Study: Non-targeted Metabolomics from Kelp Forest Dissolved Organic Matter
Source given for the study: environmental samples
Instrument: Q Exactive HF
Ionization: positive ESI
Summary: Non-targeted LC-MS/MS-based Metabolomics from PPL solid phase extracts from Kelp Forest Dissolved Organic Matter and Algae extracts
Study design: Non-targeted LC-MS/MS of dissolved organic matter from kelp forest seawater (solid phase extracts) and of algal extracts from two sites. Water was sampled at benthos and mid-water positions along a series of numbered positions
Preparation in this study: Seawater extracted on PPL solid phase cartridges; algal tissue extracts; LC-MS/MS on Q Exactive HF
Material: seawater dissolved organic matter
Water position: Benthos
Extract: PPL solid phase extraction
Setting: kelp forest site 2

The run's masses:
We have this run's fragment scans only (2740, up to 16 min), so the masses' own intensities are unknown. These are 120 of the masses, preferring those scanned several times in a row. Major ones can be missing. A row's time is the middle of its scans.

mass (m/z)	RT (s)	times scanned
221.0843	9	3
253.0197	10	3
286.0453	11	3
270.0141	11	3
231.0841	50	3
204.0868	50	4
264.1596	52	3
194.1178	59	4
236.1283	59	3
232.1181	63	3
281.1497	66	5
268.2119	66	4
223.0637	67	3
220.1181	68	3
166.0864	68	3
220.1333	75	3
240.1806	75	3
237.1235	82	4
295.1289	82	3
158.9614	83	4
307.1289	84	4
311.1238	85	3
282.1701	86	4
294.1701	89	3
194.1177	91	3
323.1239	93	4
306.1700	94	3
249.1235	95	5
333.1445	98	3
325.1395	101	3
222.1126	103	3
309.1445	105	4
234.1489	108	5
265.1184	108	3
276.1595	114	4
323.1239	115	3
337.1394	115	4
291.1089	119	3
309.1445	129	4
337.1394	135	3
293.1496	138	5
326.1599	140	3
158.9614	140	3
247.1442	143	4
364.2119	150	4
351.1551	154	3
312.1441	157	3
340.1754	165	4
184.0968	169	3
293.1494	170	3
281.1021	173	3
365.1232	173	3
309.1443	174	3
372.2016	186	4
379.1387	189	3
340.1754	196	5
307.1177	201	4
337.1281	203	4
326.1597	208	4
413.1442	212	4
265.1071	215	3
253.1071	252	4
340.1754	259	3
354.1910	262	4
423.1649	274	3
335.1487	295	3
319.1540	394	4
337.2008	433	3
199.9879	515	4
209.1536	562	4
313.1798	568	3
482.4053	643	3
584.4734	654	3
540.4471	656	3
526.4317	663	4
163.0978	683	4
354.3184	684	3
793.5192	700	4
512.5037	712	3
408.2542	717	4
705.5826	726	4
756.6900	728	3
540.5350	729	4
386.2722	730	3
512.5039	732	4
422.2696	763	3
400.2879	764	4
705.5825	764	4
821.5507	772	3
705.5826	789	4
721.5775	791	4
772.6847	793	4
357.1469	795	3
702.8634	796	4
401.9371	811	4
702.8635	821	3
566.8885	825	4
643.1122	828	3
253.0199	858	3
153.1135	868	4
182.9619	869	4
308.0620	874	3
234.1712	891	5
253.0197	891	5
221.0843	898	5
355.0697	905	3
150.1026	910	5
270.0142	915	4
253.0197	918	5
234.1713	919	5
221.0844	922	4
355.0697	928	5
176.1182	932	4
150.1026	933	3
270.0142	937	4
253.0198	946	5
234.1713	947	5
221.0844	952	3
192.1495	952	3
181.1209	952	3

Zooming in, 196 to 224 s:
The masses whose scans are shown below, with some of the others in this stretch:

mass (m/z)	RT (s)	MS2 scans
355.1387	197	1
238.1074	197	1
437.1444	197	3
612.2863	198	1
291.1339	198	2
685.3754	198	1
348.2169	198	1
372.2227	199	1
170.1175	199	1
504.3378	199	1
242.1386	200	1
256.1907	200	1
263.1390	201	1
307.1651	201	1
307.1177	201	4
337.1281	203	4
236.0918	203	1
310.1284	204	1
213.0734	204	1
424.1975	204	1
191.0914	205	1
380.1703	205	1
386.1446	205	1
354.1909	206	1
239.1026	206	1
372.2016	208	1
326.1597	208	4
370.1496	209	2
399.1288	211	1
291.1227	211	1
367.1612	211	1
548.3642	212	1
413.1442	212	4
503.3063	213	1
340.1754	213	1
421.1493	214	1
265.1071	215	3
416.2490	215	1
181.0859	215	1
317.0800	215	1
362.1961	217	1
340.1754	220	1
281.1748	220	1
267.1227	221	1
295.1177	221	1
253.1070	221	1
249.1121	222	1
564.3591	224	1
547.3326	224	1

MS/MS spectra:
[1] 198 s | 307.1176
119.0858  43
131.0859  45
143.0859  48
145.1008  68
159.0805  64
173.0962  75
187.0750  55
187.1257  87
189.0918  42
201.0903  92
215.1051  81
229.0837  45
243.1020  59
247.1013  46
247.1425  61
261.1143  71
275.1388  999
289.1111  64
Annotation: Composition C16H19O6+; not identified further. Some main peaks are unassigned, so the spectrum may be mixed.

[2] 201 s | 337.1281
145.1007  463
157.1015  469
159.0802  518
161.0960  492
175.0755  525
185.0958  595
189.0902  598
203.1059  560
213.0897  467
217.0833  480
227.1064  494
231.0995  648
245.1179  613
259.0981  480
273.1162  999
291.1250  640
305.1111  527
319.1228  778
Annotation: Ion C17H21O7+, likely [M+H]+ of C17H20O7; structure open. This scan alone may not settle the call. (p = 0.78).
Peaks: 145.1007 C11H13+ (loss of C6H8O7) | 157.1015 C12H13+ (loss of C5H8O7) | 159.0802 C11H11O+ (loss of C6H10O6) | 161.0960 C11H13O+ (loss of C6H8O6) | 175.0755 C11H11O2+ (loss of C6H10O5) | 185.0958 C13H13O+ (loss of C4H8O6) | 227.1064 C15H15O2+ (loss of C2H6O5) | 245.1179 C15H17O3+ (loss of C2H4O4) | 259.0981 C15H15O4+ (loss of C2H6O3)

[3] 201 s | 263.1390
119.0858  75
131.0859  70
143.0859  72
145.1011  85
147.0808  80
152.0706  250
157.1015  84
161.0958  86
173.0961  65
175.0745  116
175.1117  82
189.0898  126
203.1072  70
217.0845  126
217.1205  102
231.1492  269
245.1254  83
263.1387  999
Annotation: Best ion formula, uncertain: C14H19N2O3+. (p = 0.88).
Peaks: 119.0858 C9H11+ (loss of C5H8N2O3) | 131.0859 C10H11+ (loss of C4H8N2O3) | 143.0859 C11H11+ (loss of C3H8N2O3) | 145.1011 C11H13+ (loss of C3H6N2O3) | 147.0808 C10H11O+ (loss of C4H8N2O2) | 152.0706 C8H10NO2+ (loss of C6H9NO) | 157.1015 C12H13+ (loss of C2H6N2O3) | 161.0958 C11H13O+ (loss of C3H6N2O2) | 173.0961 C12H13O+ (loss of C2H6N2O2) | 175.1117 C12H15O+ (loss of C2H4N2O2) | 203.1072 C13H15O2+ (loss of CH4N2O) | 263.1387 precursor

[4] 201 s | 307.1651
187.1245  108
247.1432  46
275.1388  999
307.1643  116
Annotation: Best ion formula, uncertain: C16H23N2O4+. This scan alone may not settle the call. (p = 0.77).
Peaks: 275.1388 C15H19N2O3+ (loss of CH4O) | 307.1643 precursor

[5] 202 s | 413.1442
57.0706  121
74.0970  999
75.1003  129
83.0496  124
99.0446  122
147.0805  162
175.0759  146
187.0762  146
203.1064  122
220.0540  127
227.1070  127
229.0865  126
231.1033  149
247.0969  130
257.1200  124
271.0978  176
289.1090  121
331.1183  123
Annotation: Best ion formula, uncertain: C19H25O10+. (p = 0.84).
Peaks: 57.0706 C4H9+ | 83.0496 C5H7O+ | 99.0446 C5H7O2+ | 147.0805 C10H11O+ | 175.0759 C11H11O2+ | 187.0762 C12H11O2+ | 203.1064 C13H15O2+ | 227.1070 C15H15O2+ (loss of C4H10O8) | 229.0865 C14H13O3+ (loss of C5H12O7) | 247.0969 C14H15O4+ (loss of C5H10O6) | 271.0978 C16H15O4+ | 331.1183 C18H19O6+

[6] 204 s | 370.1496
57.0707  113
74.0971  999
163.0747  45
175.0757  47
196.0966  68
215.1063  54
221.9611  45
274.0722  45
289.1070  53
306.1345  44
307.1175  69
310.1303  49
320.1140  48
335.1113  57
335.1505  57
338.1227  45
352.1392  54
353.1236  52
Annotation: Best ion formula, uncertain: C17H24NO8+. (p = 0.81).
Peaks: 57.0707 C4H9+ | 74.0971 C4H12N+ | 175.0757 C11H11O2+ (loss of C6H13NO6) | 196.0966 C10H14NO3+ (loss of C7H10O5) | 215.1063 C14H15O2+ (loss of C3H9NO6) | 274.0722 C14H12NO5+ | 289.1070 C16H17O5+ | 306.1345 C16H20NO5+ (loss of CH2O2 + H2O) | 307.1175 C16H19O6+ (loss of CH5NO2) | 320.1140 C16H18NO6+ | 352.1392 C17H22NO7+ (loss of H2O) | 353.1236 C17H21O8+ (loss of NH3)

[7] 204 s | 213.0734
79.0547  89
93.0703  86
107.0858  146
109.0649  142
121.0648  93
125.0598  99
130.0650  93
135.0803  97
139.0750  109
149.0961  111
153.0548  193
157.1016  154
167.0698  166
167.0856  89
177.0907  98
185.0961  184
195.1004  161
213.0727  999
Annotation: Best ion formula, uncertain: C8H14NaO5+. The call may need more than this one scan.

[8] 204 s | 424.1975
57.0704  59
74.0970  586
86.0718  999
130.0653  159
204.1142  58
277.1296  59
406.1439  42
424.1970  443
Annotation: Small ions: 130.0653 C9H8N+, 86.0718 C3H8N3+, 74.0970 C4H12N+, 57.0704 C4H9+.

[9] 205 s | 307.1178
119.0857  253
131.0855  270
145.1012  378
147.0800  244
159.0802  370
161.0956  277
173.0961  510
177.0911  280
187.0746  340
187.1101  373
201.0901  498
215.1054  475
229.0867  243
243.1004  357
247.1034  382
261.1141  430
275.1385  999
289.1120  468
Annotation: Mass differences fit CH2O2 to 261.1141, C6H8O6 to 131.0855. Small ions: 173.0961 C12H13O+, 145.1012 C11H13+, 131.0855 C10H11+, 119.0857 C9H11+.

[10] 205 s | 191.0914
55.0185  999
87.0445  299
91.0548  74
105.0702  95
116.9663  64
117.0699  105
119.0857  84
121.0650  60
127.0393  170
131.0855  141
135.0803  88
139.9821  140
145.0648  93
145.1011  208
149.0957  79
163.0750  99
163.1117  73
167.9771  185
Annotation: Best ion formula, uncertain: C8H15O5+. The call may need more than this one scan. (p = 0.68).
Peaks: 55.0185 C3H3O+ (loss of C5H12O4) | 87.0445 C4H7O2+ (loss of C4H8O3) | 91.0548 C7H7+ | 127.0393 C6H7O3+

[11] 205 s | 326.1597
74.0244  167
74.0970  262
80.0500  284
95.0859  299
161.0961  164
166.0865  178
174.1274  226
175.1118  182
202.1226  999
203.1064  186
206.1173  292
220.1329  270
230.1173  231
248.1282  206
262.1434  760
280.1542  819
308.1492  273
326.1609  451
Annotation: Ion C16H24NO6+, likely [M+H]+ of C16H23NO6; structure open. (p = 0.88). Class: Carboxylic acids and derivatives.
Peaks: 74.0244 C2H4NO2+ | 74.0970 C4H12N+ | 80.0500 C5H6N+ | 95.0859 C7H11+ | 161.0961 C11H13O+ (loss of C5H11NO5) | 166.0865 C9H12NO2+ (loss of C7H12O4) | 174.1274 C12H16N+ (loss of C4H8O6) | 175.1118 C12H15O+ (loss of C4H9NO5) | 202.1226 C13H16NO+ (loss of C3H8O5) | 203.1064 C13H15O2+ (loss of C3H9NO4) | 206.1173 C12H16NO2+ (loss of C4H8O4) | 220.1329 C13H18NO2+ (loss of C3H6O4) | 230.1173 C14H16NO2+ | 248.1282 C14H18NO3+ (loss of C2H6O3) | 280.1542 C15H22NO4+ (loss of CH2O2) | 308.1492 C16H22NO5+ (loss of H2O) | 326.1609 precursor

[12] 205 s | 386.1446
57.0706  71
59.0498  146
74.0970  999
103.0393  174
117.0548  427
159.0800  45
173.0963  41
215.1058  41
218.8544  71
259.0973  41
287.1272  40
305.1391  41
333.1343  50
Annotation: Best ion formula, uncertain: C17H24NO9+. This scan alone may not settle the call. (p = 0.80).
Peaks: 57.0706 C4H9+ | 59.0498 C3H7O+ | 74.0970 C4H12N+ | 103.0393 C4H7O3+ | 117.0548 C5H9O3+ | 159.0800 C11H11O+ | 173.0963 C12H13O+ | 259.0973 C15H15O4+

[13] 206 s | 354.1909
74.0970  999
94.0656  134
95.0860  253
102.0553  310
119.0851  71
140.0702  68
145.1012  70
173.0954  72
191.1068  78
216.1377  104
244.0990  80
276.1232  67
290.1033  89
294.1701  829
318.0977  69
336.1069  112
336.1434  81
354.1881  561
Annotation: Mass differences fit C2H4O2 to 294.1701. Ranked ion formulas (unconfirmed): C18H28NO6+, score 0.92. Top candidate: [M+H]+ of C18H27NO6. Assuming C18H28NO6+: fragments: 294.1701 C16H24NO4+, 276.1232 C15H18NO4+, 191.1068 C12H15O2+, 145.1012 C11H13+, 140.0702 C7H10NO2+, 119.0851 C9H11+, 102.0553 C4H8NO2+, 95.0860 C7H11+, 94.0656 C6H8N+, 74.0970 C4H12N+.

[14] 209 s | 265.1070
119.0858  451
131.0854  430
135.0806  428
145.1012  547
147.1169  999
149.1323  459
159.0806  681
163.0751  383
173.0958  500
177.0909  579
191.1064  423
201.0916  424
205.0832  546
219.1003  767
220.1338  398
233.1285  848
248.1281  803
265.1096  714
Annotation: Mass differences fit CH2O2 + H2O to 201.0916, C2H2O3 to 191.1064. Small ions: 147.1169 C11H15+, 145.1012 C11H13+, 135.0806 C9H11O+, 131.0854 C10H11+, 119.0858 C9H11+.

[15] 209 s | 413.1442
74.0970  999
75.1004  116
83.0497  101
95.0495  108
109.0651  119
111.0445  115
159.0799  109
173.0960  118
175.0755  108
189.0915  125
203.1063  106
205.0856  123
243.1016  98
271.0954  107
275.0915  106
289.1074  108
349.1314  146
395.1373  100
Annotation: Best ion formula, uncertain: C19H25O10+.

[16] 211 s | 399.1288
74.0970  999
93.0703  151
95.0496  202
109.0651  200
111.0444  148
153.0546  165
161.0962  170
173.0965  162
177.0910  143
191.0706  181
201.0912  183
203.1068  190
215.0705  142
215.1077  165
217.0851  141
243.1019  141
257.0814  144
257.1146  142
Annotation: Best ion formula, uncertain: C18H23O10+. This scan alone may not settle the call. (p = 0.77).
Peaks: 93.0703 C7H9+ | 95.0496 C6H7O+ | 109.0651 C7H9O+ | 111.0444 C6H7O2+ | 153.0546 C8H9O3+ | 161.0962 C11H13O+ | 173.0965 C12H13O+ | 177.0910 C11H13O2+ | 191.0706 C11H11O3+ | 201.0912 C13H13O2+ (loss of C5H10O8) | 203.1068 C13H15O2+ (loss of C5H8O8) | 215.0705 C13H11O3+ (loss of C5H12O7) | 215.1077 C14H15O2+ (loss of C4H8O8) | 243.1019 C15H15O3+ (loss of C3H8O7) | 257.0814 C15H13O4+

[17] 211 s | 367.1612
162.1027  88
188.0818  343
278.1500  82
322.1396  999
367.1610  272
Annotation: Best ion formula, uncertain: C16H23N4O6+. (p = 0.76).
Peaks: 162.1027 C9H12N3+ | 188.0818 C10H10N3O+ (loss of C6H13NO5) | 278.1500 C14H20N3O3+ (loss of C2H3NO3) | 322.1396 C15H20N3O5+ (loss of CH3NO) | 367.1610 precursor

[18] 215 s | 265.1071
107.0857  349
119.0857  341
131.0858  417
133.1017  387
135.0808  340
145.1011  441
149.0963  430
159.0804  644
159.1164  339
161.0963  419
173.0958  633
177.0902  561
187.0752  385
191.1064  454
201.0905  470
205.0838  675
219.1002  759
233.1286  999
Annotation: Mass differences fit CH2O2 + H2O to 201.0905, C2H2O3 to 191.1064. Small ions: 159.0804 C11H11O+, 149.0963 C10H13O+, 145.1011 C11H13+, 135.0808 C9H11O+, 133.1017 C10H13+, 131.0858 C10H11+, 119.0857 C9H11+, 107.0857 C8H11+.

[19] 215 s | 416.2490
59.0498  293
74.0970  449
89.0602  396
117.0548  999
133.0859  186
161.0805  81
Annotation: Composition C17H38NO10+; not identified further. (p = 0.93). Class: Carboxylic acids and derivatives.
Peaks: 59.0498 C3H7O+ | 89.0602 C4H9O2+ | 117.0548 C5H9O3+ | 133.0859 C6H13O3+ | 161.0805 C7H13O4+

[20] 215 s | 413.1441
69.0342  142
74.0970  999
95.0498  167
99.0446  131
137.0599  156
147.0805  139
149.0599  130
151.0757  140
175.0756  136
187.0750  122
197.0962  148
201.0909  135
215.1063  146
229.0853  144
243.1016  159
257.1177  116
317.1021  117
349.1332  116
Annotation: Best ion formula, uncertain: C19H25O10+. (p = 0.81).
Peaks: 69.0342 C4H5O+ | 95.0498 C6H7O+ | 99.0446 C5H7O2+ | 137.0599 C8H9O2+ | 147.0805 C10H11O+ | 149.0599 C9H9O2+ | 151.0757 C9H11O2+ | 175.0756 C11H11O2+ | 187.0750 C12H11O2+ | 197.0962 C14H13O+ | 201.0909 C13H13O2+ | 215.1063 C14H15O2+ (loss of C5H10O8) | 243.1016 C15H15O3+ (loss of C4H10O7) | 257.1177 C16H17O3+ (loss of C3H8O7) | 317.1021 C17H17O6+

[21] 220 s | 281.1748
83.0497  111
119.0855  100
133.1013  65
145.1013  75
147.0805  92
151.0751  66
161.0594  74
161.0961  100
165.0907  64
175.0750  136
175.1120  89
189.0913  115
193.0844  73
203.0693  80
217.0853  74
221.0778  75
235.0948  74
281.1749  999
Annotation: Composition C16H25O4+; not identified further. (p = 0.92).
Peaks: 83.0497 C5H7O+ (loss of C11H18O3) | 119.0855 C9H11+ (loss of C7H14O4) | 133.1013 C10H13+ (loss of C6H12O4) | 145.1013 C11H13+ (loss of C5H12O4) | 147.0805 C10H11O+ (loss of C6H14O3) | 151.0751 C9H11O2+ (loss of C7H14O2) | 161.0961 C11H13O+ (loss of C5H12O3) | 165.0907 C10H13O2+ (loss of C6H12O2) | 175.1120 C12H15O+ (loss of C4H10O3) | 281.1749 precursor

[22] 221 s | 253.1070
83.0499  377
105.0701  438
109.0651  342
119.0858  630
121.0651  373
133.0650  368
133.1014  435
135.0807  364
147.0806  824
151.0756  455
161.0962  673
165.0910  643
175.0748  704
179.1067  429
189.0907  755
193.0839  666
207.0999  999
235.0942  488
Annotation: Mass differences fit CH2O2 + H2O to 189.0907, C2H2O3 to 179.1067, C5H8O4 to 121.0651. Small ions: 161.0962 C11H13O+, 135.0807 C9H11O+, 133.1014 C10H13+, 121.0651 C8H9O+, 119.0858 C9H11+, 109.0651 C7H9O+, 105.0701 C8H9+.

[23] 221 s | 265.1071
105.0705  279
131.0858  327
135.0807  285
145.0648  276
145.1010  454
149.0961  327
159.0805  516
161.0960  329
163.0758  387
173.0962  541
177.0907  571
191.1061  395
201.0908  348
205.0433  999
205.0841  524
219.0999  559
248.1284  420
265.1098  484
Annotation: Composition C14H17O5+; not identified further. (p = 0.99).
Peaks: 105.0705 C8H9+ (loss of C6H8O5) | 131.0858 C10H11+ (loss of C4H6O5) | 135.0807 C9H11O+ (loss of C5H6O4) | 145.0648 C10H9O+ (loss of C4H8O4) | 145.1010 C11H13+ (loss of C3H4O5) | 149.0961 C10H13O+ (loss of C4H4O4) | 159.0805 C11H11O+ (loss of C3H6O4) | 161.0960 C11H13O+ (loss of C3H4O4) | 163.0758 C10H11O2+ (loss of C4H6O3) | 173.0962 C12H13O+ (loss of C2H4O4) | 177.0907 C11H13O2+ (loss of C3H4O3) | 201.0908 C13H13O2+ (loss of CH2O2 + H2O) | 265.1098 precursor

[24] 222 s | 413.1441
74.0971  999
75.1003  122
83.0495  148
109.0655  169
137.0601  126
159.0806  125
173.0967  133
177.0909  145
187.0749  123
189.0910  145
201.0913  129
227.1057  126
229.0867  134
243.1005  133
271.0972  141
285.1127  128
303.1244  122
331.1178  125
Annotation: Best ion formula, uncertain: C19H25O10+. (p = 0.82).
Peaks: 83.0495 C5H7O+ | 109.0655 C7H9O+ | 137.0601 C8H9O2+ | 159.0806 C11H11O+ | 173.0967 C12H13O+ | 177.0909 C11H13O2+ | 187.0749 C12H11O2+ | 189.0910 C12H13O2+ | 201.0913 C13H13O2+ | 229.0867 C14H13O3+ (loss of C5H12O7) | 271.0972 C16H15O4+ | 285.1127 C17H17O4+ | 303.1244 C17H19O5+ (loss of C2H6O5) | 331.1178 C18H19O6+
Candidates for C19H24O10 [M+H]+, with the chance of each: 13% CC=CC(OC(C)=O)C(C=CC(=O)OCC1COC(=O)C1OC(C)=O)OC(C)=O | 87% not listed

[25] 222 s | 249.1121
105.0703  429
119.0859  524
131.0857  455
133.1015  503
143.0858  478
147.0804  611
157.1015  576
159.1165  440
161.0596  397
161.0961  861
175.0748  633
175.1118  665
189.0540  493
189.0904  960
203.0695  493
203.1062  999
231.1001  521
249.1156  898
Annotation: Mass differences fit CH2O2 to 203.1062, C2H4O2 to 189.0904, C2H2O3 to 175.1118. Small ions: 161.0961 C11H13O+, 157.1015 C12H13+, 147.0804 C10H11O+, 143.0858 C11H11+, 133.1015 C10H13+, 131.0857 C10H11+, 119.0859 C9H11+, 105.0703 C8H9+.

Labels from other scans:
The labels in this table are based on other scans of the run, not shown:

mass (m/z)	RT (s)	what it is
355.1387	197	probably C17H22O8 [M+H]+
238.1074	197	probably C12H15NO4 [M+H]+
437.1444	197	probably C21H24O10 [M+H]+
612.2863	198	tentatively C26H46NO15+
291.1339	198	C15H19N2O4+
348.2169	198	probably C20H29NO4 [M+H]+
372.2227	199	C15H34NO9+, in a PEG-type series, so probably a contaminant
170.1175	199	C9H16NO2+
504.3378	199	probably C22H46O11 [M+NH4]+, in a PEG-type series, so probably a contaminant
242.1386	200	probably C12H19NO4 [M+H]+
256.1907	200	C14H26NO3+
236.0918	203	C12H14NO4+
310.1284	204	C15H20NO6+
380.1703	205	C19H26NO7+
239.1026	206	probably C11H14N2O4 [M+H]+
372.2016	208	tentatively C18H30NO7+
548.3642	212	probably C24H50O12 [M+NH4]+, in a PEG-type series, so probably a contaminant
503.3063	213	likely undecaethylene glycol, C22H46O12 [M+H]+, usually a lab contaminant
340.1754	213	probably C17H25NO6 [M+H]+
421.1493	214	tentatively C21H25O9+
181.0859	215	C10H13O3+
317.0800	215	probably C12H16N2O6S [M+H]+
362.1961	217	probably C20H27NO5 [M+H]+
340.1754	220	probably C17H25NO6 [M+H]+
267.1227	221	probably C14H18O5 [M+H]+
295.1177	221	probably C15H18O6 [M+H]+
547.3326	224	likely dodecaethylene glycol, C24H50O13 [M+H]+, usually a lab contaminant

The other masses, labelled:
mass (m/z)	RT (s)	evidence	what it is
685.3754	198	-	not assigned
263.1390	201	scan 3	tentatively C14H19N2O3+
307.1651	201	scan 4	tentatively C16H23N2O4+
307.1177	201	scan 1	probably C16H19O6+ (the spectrum may be mixed)
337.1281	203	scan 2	probably C17H20O7 [M+H]+
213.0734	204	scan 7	tentatively C8H14NaO5+
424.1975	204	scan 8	not assigned
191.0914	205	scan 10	tentatively C8H15O5+
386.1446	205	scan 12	tentatively C17H24NO9+
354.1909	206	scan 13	not assigned
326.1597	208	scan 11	probably C16H23NO6 [M+H]+
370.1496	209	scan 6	tentatively C17H24NO8+
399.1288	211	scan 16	tentatively C18H23O10+
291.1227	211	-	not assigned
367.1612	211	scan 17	tentatively C16H23N4O6+
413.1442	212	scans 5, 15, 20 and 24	tentatively C19H25O10+
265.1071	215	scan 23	C14H17O5+
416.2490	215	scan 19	C17H38NO10+, in a PEG-type series, so probably a contaminant
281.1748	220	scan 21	C16H25O4+
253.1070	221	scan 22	not assigned
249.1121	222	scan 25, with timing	probably [M+H-H2O]+ of the molecule that gives 267.1227 (C14H18O5)
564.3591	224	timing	probably [M+NH4]+ of the molecule that gives 547.3326 (likely dodecaethylene glycol), usually a lab contaminant

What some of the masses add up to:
- At 221 s, 2 masses probably come from one molecule, C14H18O5: 267.1227 [M+H]+ and 249.1121 [M+H-H2O]+.
- At 224 s, 2 masses probably come from one molecule, likely dodecaethylene glycol (C24H50O13), usually a lab contaminant: 547.3326 [M+H]+ and 564.3591 [M+NH4]+.